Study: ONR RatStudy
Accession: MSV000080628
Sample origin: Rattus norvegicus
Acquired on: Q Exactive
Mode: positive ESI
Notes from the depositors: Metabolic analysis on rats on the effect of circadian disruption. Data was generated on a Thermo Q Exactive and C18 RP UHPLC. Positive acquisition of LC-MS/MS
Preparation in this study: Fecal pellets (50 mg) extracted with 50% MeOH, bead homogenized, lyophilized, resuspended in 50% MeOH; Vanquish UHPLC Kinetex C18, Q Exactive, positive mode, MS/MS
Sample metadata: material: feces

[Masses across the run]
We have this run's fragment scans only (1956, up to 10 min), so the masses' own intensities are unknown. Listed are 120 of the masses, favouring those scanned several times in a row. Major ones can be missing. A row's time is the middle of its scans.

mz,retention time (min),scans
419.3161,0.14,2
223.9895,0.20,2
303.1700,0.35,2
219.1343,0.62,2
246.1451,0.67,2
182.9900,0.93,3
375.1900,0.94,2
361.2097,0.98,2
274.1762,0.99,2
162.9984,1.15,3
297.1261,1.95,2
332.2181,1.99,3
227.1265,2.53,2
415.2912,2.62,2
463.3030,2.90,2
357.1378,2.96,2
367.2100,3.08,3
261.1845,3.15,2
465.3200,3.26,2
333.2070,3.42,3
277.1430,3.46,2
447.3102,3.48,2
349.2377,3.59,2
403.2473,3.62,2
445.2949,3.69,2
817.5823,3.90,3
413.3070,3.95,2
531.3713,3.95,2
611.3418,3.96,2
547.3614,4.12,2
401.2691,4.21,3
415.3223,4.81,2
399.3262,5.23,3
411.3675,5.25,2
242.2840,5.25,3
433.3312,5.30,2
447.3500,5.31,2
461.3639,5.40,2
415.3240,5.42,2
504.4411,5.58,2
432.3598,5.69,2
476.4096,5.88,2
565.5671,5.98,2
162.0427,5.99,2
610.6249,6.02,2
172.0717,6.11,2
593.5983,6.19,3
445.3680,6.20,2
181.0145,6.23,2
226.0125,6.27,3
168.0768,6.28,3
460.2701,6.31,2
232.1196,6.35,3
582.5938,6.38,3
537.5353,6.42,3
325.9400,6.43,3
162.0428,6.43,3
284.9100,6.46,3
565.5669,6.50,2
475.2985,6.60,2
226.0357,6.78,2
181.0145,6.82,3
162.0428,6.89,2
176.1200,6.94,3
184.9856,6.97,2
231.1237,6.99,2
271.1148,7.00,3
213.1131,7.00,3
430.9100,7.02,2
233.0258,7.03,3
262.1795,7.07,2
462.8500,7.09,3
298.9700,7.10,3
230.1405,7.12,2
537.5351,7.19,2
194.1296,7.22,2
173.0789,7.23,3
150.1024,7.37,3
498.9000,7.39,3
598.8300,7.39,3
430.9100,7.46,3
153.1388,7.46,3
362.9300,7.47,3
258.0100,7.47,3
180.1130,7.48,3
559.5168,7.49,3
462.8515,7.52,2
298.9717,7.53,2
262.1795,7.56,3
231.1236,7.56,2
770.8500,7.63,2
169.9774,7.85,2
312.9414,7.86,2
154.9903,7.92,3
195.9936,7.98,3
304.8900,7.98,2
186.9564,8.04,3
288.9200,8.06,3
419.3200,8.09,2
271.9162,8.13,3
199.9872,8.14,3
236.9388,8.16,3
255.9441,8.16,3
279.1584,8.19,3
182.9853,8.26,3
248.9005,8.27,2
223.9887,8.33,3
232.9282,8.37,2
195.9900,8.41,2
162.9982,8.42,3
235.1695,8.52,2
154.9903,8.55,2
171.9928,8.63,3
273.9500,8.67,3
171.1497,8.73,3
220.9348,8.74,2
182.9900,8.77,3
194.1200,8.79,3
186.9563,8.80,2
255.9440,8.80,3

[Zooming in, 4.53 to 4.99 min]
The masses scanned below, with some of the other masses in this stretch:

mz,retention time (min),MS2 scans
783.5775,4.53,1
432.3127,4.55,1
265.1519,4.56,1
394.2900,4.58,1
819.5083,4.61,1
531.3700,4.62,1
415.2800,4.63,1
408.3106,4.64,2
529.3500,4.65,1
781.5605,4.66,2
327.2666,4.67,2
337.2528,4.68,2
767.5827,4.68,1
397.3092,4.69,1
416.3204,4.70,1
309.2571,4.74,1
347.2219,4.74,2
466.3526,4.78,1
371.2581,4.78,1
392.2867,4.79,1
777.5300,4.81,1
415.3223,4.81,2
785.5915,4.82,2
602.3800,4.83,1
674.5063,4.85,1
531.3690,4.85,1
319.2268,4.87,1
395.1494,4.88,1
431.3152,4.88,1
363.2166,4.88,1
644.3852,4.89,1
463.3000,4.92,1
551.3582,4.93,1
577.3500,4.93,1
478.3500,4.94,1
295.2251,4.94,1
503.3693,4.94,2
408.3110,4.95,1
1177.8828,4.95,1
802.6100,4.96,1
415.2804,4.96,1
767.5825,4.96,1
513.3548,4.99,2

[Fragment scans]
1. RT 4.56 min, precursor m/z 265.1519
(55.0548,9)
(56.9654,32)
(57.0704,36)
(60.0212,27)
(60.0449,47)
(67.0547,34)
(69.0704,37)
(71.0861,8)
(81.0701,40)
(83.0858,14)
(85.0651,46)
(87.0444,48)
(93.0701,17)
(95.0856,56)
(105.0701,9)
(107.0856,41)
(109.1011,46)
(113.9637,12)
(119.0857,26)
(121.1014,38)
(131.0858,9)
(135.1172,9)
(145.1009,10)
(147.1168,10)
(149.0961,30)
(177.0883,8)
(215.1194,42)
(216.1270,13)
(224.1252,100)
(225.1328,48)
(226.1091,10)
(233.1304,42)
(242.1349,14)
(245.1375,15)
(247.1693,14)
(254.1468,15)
Fragments with one fitting formula: 135.1172 C10H15+, 121.1014 C9H13+, 109.1011 C8H13+, 107.0856 C8H11+, 95.0856 C7H11+, 93.0701 C7H9+, 87.0444 C4H7O2+, 83.0858 C6H11+, 81.0701 C6H9+, 71.0861 C5H11+, 69.0704 C5H9+, 67.0547 C5H7+, 60.0449 C2H6NO+, 57.0704 C4H9+, 55.0548 C4H7+.

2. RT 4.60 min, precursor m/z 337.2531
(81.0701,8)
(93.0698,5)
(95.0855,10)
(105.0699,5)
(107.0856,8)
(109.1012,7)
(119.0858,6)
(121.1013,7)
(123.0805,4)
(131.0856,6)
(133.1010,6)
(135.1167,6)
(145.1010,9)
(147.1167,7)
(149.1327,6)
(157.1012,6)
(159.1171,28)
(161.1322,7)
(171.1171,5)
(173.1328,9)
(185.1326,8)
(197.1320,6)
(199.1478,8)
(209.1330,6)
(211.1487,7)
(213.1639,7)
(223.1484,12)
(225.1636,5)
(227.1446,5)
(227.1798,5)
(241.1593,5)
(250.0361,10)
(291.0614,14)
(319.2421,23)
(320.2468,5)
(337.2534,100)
Ion formula probably C24H33O+. A better scan would help confirm this.
Annotated peaks: 81.0701: C6H9+; 93.0698: C7H9+; 95.0855: C7H11+; 105.0699: C8H9+; 107.0856: C8H11+; 109.1012: C8H13+; 119.0858: C9H11+; 121.1013: C9H13+; 123.0805: C8H11O+; 131.0856: C10H11+; 133.1010: C10H13+; 135.1167: C10H15+; 145.1010: C11H13+; 147.1167: C11H15+; 149.1327: C11H17+; 157.1012: C12H13+; 159.1171: C12H15+; 161.1322: C12H17+; 171.1171: C13H15+; 173.1328: C13H17+; 185.1326: C14H17+; 197.1320: C15H17+; 199.1478: C15H19+; 209.1330: C16H17+; 211.1487: C16H19+; 213.1639: C16H21+; 223.1484: C17H19+; 225.1636: C17H21+; 227.1446: C16H19O+; 227.1798: C17H23+; 241.1593: C17H21O+ loss of C7H12; 319.2421: C24H31+ loss of H2O; 337.2534: C24H33O+ (precursor)

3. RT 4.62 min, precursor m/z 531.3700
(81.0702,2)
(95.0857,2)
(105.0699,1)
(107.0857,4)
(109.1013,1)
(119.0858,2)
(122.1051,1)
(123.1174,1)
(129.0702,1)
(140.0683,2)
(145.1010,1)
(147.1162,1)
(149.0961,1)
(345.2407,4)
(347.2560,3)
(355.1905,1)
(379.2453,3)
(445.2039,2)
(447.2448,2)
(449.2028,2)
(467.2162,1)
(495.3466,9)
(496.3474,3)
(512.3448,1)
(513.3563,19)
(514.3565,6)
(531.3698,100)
Ion formula probably C32H51O6+. Another ion of the same compound would help confirm this.
Annotated peaks: 81.0702: C6H9+; 95.0857: C7H11+; 105.0699: C8H9+; 107.0857: C8H11+; 109.1013: C8H13+; 119.0858: C9H11+; 123.1174: C9H15+; 129.0702: C10H9+; 145.1010: C11H13+; 147.1162: C11H15+; 149.0961: C10H13O+; 345.2407: C22H33O3+; 347.2560: C22H35O3+; 495.3466: C32H47O4+ loss of 2 H2O; 513.3563: C32H49O5+ loss of H2O; 531.3698: C32H51O6+ (precursor)

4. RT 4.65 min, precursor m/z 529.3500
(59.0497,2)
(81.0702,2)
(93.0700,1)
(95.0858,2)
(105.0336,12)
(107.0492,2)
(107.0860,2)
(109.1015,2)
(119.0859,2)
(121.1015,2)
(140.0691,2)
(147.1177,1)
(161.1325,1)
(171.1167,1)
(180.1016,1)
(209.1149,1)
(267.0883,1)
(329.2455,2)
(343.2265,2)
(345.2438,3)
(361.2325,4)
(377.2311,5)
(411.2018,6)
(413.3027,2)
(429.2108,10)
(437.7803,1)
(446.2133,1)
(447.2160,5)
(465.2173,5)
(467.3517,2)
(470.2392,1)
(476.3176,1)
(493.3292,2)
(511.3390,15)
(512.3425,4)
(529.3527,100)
Ion formula probably C30H50NaO6+.
Annotated peaks: 59.0497: C3H7O+; 81.0702: C6H9+; 93.0700: C7H9+; 95.0858: C7H11+; 105.0336: C7H5O+; 107.0492: C7H7O+; 107.0860: C8H11+; 109.1015: C8H13+; 119.0859: C9H11+; 121.1015: C9H13+; 147.1177: C11H15+; 161.1325: C12H17+; 171.1167: C13H15+; 209.1149: C10H18NaO3+; 267.0883: C13H15O6+; 345.2438: C22H33O3+; 361.2325: C20H34NaO4+; 467.3517: C29H48NaO3+ loss of CH2O3; 511.3390: C30H48NaO5+ loss of H2O; 529.3527: C30H50NaO6+ (precursor)

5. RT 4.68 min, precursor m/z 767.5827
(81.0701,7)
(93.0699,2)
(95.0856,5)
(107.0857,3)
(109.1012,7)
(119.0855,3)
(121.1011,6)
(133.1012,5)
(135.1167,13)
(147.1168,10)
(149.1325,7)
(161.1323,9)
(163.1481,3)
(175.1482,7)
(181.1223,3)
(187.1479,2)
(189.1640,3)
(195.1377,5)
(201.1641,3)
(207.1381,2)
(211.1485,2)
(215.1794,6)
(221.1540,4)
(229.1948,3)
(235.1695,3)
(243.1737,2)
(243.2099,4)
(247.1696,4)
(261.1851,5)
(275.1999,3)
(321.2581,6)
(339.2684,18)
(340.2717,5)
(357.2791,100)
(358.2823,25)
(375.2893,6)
Tentatively CC(CCC(=O)OC1CCC2(C)C(CCC3C2CC(O)C2(C)C(C(C)CCC(=O)O)CCC32)C1)C1CCC2C3CCC4CC(O)CCC4(C)C3CC(O)C12C or a related isomer (C48H78O7, [M+H]+).
Annotated peaks: 81.0701: C6H9+; 95.0856: C7H11+; 109.1012: C8H13+; 121.1011: C9H13+; 133.1012: C10H13+; 135.1167: C10H15+; 147.1168: C11H15+; 149.1325: C11H17+; 161.1323: C12H17+; 175.1482: C13H19+; 195.1377: C12H19O2+; 215.1794: C16H23+; 221.1540: C14H21O2+; 243.2099: C18H27+; 261.1851: C17H25O2+; 321.2581: C24H33+; 339.2684: C24H35O+; 357.2791: C24H37O2+; 375.2893: C24H39O3+

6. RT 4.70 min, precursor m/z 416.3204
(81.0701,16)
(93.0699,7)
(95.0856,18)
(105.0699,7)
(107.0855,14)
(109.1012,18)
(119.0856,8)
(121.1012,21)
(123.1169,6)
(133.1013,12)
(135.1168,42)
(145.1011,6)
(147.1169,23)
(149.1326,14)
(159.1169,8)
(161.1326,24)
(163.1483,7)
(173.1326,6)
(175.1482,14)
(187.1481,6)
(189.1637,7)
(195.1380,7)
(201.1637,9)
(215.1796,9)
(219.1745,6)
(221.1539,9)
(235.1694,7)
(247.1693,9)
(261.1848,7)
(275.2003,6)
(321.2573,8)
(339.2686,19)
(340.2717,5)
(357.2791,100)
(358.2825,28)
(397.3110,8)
Fragments with one fitting formula: 173.1326 C13H17+, 163.1483 C12H19+, 161.1326 C12H17+, 159.1169 C12H15+, 149.1326 C11H17+, 147.1169 C11H15+, 145.1011 C11H13+, 135.1168 C10H15+, 133.1013 C10H13+, 123.1169 C9H15+, 121.1012 C9H13+, 119.0856 C9H11+, 109.1012 C8H13+, 107.0855 C8H11+, 105.0699 C8H9+, 95.0856 C7H11+, 93.0699 C7H9+, 81.0701 C6H9+.

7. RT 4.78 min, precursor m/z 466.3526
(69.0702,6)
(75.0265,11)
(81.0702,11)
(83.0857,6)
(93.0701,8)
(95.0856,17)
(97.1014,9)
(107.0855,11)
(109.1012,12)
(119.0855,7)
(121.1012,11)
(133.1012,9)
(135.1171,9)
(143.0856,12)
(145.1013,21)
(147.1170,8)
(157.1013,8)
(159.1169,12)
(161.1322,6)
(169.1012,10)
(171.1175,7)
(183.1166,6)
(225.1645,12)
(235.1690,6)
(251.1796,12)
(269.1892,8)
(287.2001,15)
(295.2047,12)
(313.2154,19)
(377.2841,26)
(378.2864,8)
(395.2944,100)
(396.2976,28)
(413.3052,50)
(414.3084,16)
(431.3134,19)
Level 3: related to the [M+NH4]+ ion of trihydroxycholestanoic acid, CC(CCCC(C)C1CCC2C3C(O)CC4CC(O)CCC4(C)C3CC(O)C12C)C(=O)O, with -H2 (-2.0157 Da). Likely C27H44O5, observed as [M+NH4]+. Treat the relationship as a lead only.
Annotated peaks: 81.0702: C6H9+; 93.0701: C7H9+; 95.0856: C7H11+; 97.1014: C7H13+; 107.0855: C8H11+; 109.1012: C8H13+; 119.0855: C9H11+; 121.1012: C9H13+; 133.1012: C10H13+; 135.1171: C10H15+; 143.0856: C11H11+; 145.1013: C11H13+; 147.1170: C11H15+; 157.1013: C12H13+; 159.1169: C12H15+; 161.1322: C12H17+; 169.1012: C13H13+; 171.1175: C13H15+; 183.1166: C14H15+; 225.1645: C17H21+; 235.1690: C15H23O2+; 251.1796: C19H23+; 377.2841: C27H37O+; 395.2944: C27H39O2+; 413.3052: C27H41O3+ loss of 2 H2O + NH3; 431.3134: C27H43O4+ loss of H2O + NH3

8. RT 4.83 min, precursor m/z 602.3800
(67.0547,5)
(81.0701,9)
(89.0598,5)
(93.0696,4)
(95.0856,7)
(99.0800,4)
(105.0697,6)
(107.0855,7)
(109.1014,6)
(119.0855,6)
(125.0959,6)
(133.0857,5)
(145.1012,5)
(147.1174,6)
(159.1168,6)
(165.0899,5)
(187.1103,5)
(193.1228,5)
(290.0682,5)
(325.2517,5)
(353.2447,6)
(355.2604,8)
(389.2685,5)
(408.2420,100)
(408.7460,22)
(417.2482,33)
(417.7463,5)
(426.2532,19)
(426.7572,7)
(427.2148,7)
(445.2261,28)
Fragments with one fitting formula: 159.1168 C12H15+, 147.1174 C11H15+, 145.1012 C11H13+, 119.0855 C9H11+, 109.1014 C8H13+, 107.0855 C8H11+, 105.0697 C8H9+, 95.0856 C7H11+, 89.0598 C4H9O2+, 81.0701 C6H9+.

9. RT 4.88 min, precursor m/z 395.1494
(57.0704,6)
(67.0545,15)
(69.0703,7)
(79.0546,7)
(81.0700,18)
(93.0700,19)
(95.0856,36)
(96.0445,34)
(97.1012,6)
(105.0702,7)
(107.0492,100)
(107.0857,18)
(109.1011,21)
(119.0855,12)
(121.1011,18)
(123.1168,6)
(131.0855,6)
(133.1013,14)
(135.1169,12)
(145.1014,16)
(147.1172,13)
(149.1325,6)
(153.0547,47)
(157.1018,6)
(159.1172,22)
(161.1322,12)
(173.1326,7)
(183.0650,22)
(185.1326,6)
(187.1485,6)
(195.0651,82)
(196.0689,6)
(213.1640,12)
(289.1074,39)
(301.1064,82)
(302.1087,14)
Ion C23H23O6+, likely [M+H]+ of C23H22O6; structure open. Likely class: Diarylheptanoids.
Candidates for C23H22O6 [M+H]+, with the chance of each: COc1cc(O)c(Cc2ccccc2O)c(O)c1C(=O)CCc1ccc(O)cc1 (0.47); other (0.53)
Annotated peaks: 57.0704: C4H9+; 67.0545: C5H7+; 69.0703: C5H9+; 79.0546: C6H7+; 81.0700: C6H9+; 93.0700: C7H9+; 95.0856: C7H11+; 97.1012: C7H13+; 105.0702: C8H9+; 107.0492: C7H7O+; 107.0857: C8H11+; 109.1011: C8H13+; 119.0855: C9H11+; 121.1011: C9H13+; 123.1168: C9H15+; 131.0855: C10H11+; 133.1013: C10H13+; 135.1169: C10H15+; 145.1014: C11H13+; 147.1172: C11H15+; 149.1325: C11H17+; 153.0547: C8H9O3+; 157.1018: C12H13+; 159.1172: C12H15+; 161.1322: C12H17+; 173.1326: C13H17+; 183.0650: C9H11O4+; 185.1326: C14H17+; 195.0651: C10H11O4+; 289.1074: C16H17O5+; 301.1064: C17H17O5+ loss of C6H6O

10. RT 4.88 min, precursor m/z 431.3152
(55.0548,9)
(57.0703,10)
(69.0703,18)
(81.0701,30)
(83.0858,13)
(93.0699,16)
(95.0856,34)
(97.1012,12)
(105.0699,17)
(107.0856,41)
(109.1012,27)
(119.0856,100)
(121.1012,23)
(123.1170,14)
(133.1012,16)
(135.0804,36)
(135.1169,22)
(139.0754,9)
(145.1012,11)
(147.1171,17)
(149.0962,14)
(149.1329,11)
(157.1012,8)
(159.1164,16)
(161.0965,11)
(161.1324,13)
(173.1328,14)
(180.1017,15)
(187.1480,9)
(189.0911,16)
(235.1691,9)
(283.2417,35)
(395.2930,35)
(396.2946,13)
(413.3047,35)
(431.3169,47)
Level 3: related to the [M+H-H2O]+ ion of Deoxycholic acid, CC(CCC(=O)O)C1CCC2C3CCC4CC(O)CCC4(C)C3CC(O)C12C, with +C3H4O (+56.0262 Da). Ion formula C27H43O4+. Treat the relationship as a lead only.
Annotated peaks: 55.0548: C4H7+; 69.0703: C5H9+; 81.0701: C6H9+; 83.0858: C6H11+; 93.0699: C7H9+; 95.0856: C7H11+; 105.0699: C8H9+; 107.0856: C8H11+; 109.1012: C8H13+; 119.0856: C9H11+; 121.1012: C9H13+; 123.1170: C9H15+; 133.1012: C10H13+; 135.0804: C9H11O+; 135.1169: C10H15+; 145.1012: C11H13+; 147.1171: C11H15+; 149.0962: C10H13O+; 149.1329: C11H17+; 157.1012: C12H13+; 159.1164: C12H15+; 161.0965: C11H13O+; 161.1324: C12H17+; 173.1328: C13H17+; 187.1480: C14H19+; 395.2930: C27H39O2+ loss of 2 H2O; 413.3047: C27H41O3+ loss of H2O; 431.3169: C27H43O4+ (precursor)

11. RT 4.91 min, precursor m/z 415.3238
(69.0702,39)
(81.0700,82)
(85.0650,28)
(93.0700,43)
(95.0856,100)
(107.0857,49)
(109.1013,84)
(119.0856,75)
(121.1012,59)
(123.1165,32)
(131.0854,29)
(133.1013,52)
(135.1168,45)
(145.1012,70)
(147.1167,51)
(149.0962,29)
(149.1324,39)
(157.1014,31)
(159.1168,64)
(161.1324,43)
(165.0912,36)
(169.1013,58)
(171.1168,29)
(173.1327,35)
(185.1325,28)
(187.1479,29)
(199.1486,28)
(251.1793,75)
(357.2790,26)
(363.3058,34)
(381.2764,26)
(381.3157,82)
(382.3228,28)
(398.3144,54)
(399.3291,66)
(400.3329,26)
Composition C27H43O3+; not identified further. A better scan would help confirm this.
Annotated peaks: 69.0702: C5H9+; 81.0700: C6H9+; 85.0650: C5H9O+; 93.0700: C7H9+; 95.0856: C7H11+; 107.0857: C8H11+; 109.1013: C8H13+; 119.0856: C9H11+; 121.1012: C9H13+; 123.1165: C9H15+; 131.0854: C10H11+; 133.1013: C10H13+; 135.1168: C10H15+; 145.1012: C11H13+; 147.1167: C11H15+; 149.0962: C10H13O+; 149.1324: C11H17+; 157.1014: C12H13+; 159.1168: C12H15+; 161.1324: C12H17+; 165.0912: C10H13O2+; 169.1013: C13H13+; 171.1168: C13H15+; 173.1327: C13H17+; 185.1325: C14H17+; 187.1479: C14H19+; 199.1486: C15H19+; 357.2790: C24H37O2+ loss of C3H6O; 381.2764: C26H37O2+

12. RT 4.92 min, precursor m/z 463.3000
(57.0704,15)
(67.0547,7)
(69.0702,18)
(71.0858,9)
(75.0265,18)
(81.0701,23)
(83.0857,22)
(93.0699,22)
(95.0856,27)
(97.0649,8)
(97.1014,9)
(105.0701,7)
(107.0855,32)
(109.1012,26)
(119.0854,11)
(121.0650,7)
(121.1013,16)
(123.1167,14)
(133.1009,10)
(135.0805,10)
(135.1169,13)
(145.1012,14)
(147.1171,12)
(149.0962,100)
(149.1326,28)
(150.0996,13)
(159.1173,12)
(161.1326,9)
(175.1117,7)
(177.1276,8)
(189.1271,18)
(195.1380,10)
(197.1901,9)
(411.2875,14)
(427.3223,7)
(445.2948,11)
Fragments with one fitting formula: 161.1326 C12H17+, 159.1173 C12H15+, 149.1326 C11H17+, 147.1171 C11H15+, 145.1012 C11H13+, 135.1169 C10H15+, 133.1009 C10H13+, 123.1167 C9H15+, 121.1013 C9H13+, 119.0854 C9H11+, 109.1012 C8H13+, 107.0855 C8H11+, 105.0701 C8H9+, 97.1014 C7H13+, 95.0856 C7H11+, 93.0699 C7H9+, 83.0857 C6H11+, 81.0701 C6H9+, 71.0858 C5H11+, 69.0702 C5H9+, 67.0547 C5H7+, 57.0704 C4H9+. Ranked ion formulas (unconfirmed): C26H43N2O3S+, score 0.17; C22H43N2O8+, score 0.08.

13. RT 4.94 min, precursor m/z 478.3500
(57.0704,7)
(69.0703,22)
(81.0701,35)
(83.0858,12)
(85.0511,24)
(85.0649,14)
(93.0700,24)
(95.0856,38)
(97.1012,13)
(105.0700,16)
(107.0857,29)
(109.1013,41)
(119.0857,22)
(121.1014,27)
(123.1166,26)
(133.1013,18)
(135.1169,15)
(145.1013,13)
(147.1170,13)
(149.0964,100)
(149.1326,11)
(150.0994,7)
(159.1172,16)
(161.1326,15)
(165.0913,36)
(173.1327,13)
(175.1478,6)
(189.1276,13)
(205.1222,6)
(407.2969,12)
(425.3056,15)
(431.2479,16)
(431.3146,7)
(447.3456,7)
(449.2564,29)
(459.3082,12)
Ion formula probably C28H48NO5+.
Annotated peaks: 57.0704: C4H9+; 69.0703: C5H9+; 81.0701: C6H9+; 83.0858: C6H11+; 85.0649: C5H9O+; 93.0700: C7H9+; 95.0856: C7H11+; 97.1012: C7H13+; 105.0700: C8H9+; 107.0857: C8H11+; 109.1013: C8H13+; 119.0857: C9H11+; 121.1014: C9H13+; 123.1166: C9H15+; 133.1013: C10H13+; 135.1169: C10H15+; 145.1013: C11H13+; 147.1170: C11H15+; 149.0964: C10H13O+; 149.1326: C11H17+; 159.1172: C12H15+; 161.1326: C12H17+; 165.0913: C10H13O2+; 173.1327: C13H17+; 175.1478: C13H19+; 189.1276: C13H17O+; 205.1222: C13H17O2+; 407.2969: C28H39O2+; 425.3056: C28H41O3+ loss of 2 H2O + NH3; 431.3146: C27H43O4+ loss of CH5NO

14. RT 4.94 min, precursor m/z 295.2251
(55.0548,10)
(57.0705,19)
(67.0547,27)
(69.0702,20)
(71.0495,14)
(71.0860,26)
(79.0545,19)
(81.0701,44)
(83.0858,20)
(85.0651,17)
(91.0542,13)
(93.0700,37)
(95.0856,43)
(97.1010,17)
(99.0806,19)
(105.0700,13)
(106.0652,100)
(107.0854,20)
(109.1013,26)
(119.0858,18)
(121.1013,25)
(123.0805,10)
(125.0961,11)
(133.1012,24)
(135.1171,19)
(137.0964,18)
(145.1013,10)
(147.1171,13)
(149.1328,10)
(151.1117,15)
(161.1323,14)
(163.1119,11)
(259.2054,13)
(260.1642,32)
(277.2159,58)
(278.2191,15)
Composition C18H31O3+; not identified further.
Annotated peaks: 55.0548: C4H7+; 57.0705: C4H9+; 67.0547: C5H7+; 69.0702: C5H9+; 71.0495: C4H7O+; 71.0860: C5H11+; 79.0545: C6H7+; 81.0701: C6H9+; 83.0858: C6H11+; 85.0651: C5H9O+; 91.0542: C7H7+; 93.0700: C7H9+; 95.0856: C7H11+; 97.1010: C7H13+; 99.0806: C6H11O+; 105.0700: C8H9+; 107.0854: C8H11+; 109.1013: C8H13+; 119.0858: C9H11+; 121.1013: C9H13+; 123.0805: C8H11O+; 125.0961: C8H13O+; 133.1012: C10H13+; 135.1171: C10H15+; 137.0964: C9H13O+; 145.1013: C11H13+; 147.1171: C11H15+; 149.1328: C11H17+; 151.1117: C10H15O+; 161.1323: C12H17+; 163.1119: C11H15O+; 259.2054: C18H27O+ loss of 2 H2O; 277.2159: C18H29O2+ loss of H2O

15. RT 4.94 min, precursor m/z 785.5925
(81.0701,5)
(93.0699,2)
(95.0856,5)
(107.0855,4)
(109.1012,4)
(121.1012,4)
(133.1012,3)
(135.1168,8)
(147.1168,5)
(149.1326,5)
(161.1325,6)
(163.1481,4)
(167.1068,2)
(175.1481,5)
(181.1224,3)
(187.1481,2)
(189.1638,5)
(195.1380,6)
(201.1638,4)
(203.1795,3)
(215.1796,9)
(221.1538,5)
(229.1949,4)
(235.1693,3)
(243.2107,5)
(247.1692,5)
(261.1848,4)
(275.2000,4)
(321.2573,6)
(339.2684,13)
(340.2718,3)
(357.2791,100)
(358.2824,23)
Composition C48H81O8+; not identified further. A better scan would help confirm this.
Annotated peaks: 81.0701: C6H9+; 95.0856: C7H11+; 121.1012: C9H13+; 135.1168: C10H15+; 147.1168: C11H15+; 149.1326: C11H17+; 161.1325: C12H17+; 163.1481: C12H19+; 175.1481: C13H19+; 189.1638: C14H21+; 195.1380: C12H19O2+; 215.1796: C16H23+; 221.1538: C14H21O2+; 229.1949: C17H25+; 243.2107: C18H27+; 247.1692: C16H23O2+; 321.2573: C24H33+; 339.2684: C24H35O+; 357.2791: C24H37O2+

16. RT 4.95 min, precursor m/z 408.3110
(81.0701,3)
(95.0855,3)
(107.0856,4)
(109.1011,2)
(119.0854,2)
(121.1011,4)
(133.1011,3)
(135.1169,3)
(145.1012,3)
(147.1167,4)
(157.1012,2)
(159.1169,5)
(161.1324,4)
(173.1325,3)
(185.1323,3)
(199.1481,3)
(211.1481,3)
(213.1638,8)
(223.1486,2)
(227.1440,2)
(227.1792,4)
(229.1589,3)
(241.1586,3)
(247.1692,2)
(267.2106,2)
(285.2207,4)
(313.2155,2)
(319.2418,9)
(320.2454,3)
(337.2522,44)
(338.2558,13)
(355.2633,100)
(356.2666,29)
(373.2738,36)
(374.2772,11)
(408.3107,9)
Tentatively 7alpha-hydroxy-3-oxo-5beta-cholan-24-oate, CC(CCC(=O)O)C1CCC2C3C(O)CC4CC(=O)CCC4(C)C3CCC12C or a related isomer (C24H38O4, [M+NH4]+).
Annotated peaks: 107.0856: C8H11+; 147.1167: C11H15+; 159.1169: C12H15+; 213.1638: C16H21+; 319.2418: C24H31+; 337.2522: C24H33O+; 355.2633: C24H35O2+ loss of 2 H2O + NH3; 373.2738: C24H37O3+ loss of H2O + NH3; 408.3107: C24H42NO4+ (precursor)

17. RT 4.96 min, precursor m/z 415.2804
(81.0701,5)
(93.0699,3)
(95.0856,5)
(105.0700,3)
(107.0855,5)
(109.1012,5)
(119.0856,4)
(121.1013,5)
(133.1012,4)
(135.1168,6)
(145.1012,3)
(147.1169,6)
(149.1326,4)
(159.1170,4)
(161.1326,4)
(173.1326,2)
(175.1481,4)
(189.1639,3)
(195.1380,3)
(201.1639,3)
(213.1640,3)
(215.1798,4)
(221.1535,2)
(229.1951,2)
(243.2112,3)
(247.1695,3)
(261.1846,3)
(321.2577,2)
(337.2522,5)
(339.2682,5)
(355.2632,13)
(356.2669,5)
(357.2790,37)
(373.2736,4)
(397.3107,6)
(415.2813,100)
Likely ChenoDeoxyCholic acid, CC(CCC(=O)O)C1CCC2C3C(O)CC4CC(O)CCC4(C)C3CCC12C or a close isomer (C24H40O4, [M+Na]+). Likely class: Steroids and steroid derivatives.
Annotated peaks: 81.0701: C6H9+; 93.0699: C7H9+; 95.0856: C7H11+; 105.0700: C8H9+; 107.0855: C8H11+; 109.1012: C8H13+; 119.0856: C9H11+; 121.1013: C9H13+; 133.1012: C10H13+; 135.1168: C10H15+; 145.1012: C11H13+; 147.1169: C11H15+; 149.1326: C11H17+; 159.1170: C12H15+; 161.1326: C12H17+; 173.1326: C13H17+; 175.1481: C13H19+; 189.1639: C14H21+; 195.1380: C12H19O2+; 201.1639: C15H21+; 213.1640: C16H21+; 215.1798: C16H23+; 221.1535: C14H21O2+; 229.1951: C17H25+; 243.2112: C18H27+; 247.1695: C16H23O2+; 415.2813: C24H40NaO4+ (precursor)

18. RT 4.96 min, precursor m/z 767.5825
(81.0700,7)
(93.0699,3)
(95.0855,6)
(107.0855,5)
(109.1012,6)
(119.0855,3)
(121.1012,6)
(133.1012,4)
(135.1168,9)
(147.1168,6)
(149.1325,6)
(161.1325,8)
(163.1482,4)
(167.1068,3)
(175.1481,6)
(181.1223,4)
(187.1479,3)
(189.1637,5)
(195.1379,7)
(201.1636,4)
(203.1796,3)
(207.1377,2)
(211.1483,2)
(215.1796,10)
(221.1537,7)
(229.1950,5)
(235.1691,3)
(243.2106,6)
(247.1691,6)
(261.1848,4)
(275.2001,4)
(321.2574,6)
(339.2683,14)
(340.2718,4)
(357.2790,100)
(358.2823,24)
Tentatively CC(CCC(=O)OC1CCC2(C)C(CCC3C2CC(O)C2(C)C(C(C)CCC(=O)O)CCC32)C1)C1CCC2C3CCC4CC(O)CCC4(C)C3CC(O)C12C or a related isomer (C48H78O7, [M+H]+).
Annotated peaks: 81.0700: C6H9+; 95.0855: C7H11+; 107.0855: C8H11+; 109.1012: C8H13+; 121.1012: C9H13+; 133.1012: C10H13+; 135.1168: C10H15+; 147.1168: C11H15+; 149.1325: C11H17+; 161.1325: C12H17+; 163.1482: C12H19+; 175.1481: C13H19+; 189.1637: C14H21+; 195.1379: C12H19O2+; 215.1796: C16H23+; 221.1537: C14H21O2+; 229.1950: C17H25+; 243.2106: C18H27+; 247.1691: C16H23O2+; 261.1848: C17H25O2+; 275.2001: C18H27O2+; 321.2574: C24H33+; 339.2683: C24H35O+; 357.2790: C24H37O2+

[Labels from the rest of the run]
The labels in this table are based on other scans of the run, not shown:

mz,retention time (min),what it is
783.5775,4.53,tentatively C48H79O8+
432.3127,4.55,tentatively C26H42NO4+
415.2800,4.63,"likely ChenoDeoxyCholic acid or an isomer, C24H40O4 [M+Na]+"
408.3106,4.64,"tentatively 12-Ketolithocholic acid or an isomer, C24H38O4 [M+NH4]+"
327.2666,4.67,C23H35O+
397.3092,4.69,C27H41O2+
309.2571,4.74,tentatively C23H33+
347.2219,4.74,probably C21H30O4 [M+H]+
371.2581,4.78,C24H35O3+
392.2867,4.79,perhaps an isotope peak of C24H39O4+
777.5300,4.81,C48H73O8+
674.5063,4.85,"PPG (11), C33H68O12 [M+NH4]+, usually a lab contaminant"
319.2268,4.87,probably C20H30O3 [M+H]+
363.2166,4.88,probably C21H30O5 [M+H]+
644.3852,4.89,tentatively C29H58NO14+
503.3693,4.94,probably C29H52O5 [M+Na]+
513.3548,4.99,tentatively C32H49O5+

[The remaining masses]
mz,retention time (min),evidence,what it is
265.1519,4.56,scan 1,unknown
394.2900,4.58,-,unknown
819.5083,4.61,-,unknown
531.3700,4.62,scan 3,tentatively C32H51O6+
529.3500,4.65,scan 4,tentatively C30H50NaO6+
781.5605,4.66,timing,probably [2M+H]+ of the molecule that gives 408.3106 (tentatively 12-Ketolithocholic acid or an isomer)
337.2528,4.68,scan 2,tentatively C24H33O+
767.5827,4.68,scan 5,"tentatively CC(CCC(=O)OC1CCC2(C)C(CCC3C2CC(O)C2(C)C(C(C)CCC(=O)O)CCC32)C1)C1CCC2C3CCC4CC(O)CCC4(C)C3CC(O)C12C or an isomer, C48H78O7 [M+H]+"
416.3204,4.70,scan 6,unknown
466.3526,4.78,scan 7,probably C27H44O5 [M+NH4]+
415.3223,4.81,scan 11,probably C27H43O3+
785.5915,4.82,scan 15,probably C48H81O8+
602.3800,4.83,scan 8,unknown
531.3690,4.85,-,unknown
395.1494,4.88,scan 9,probably C23H22O6 [M+H]+
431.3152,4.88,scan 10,C27H43O4+
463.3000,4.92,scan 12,unknown
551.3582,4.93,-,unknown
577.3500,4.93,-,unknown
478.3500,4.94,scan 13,tentatively C28H48NO5+
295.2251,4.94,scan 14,C18H31O3+
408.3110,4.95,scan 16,"tentatively 7alpha-hydroxy-3-oxo-5beta-cholan-24-oate or an isomer, C24H38O4 [M+NH4]+"
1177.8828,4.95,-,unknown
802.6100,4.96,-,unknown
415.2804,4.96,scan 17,"likely ChenoDeoxyCholic acid or an isomer, C24H40O4 [M+Na]+"
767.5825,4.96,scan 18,"tentatively CC(CCC(=O)OC1CCC2(C)C(CCC3C2CC(O)C2(C)C(C(C)CCC(=O)O)CCC32)C1)C1CCC2C3CCC4CC(O)CCC4(C)C3CC(O)C12C or an isomer, C48H78O7 [M+H]+"

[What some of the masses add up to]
- At 4.64 min, 2 masses probably come from one molecule, tentatively 12-Ketolithocholic acid or an isomer (C24H38O4): 408.3106 [M+NH4]+ and 781.5605 [2M+H]+.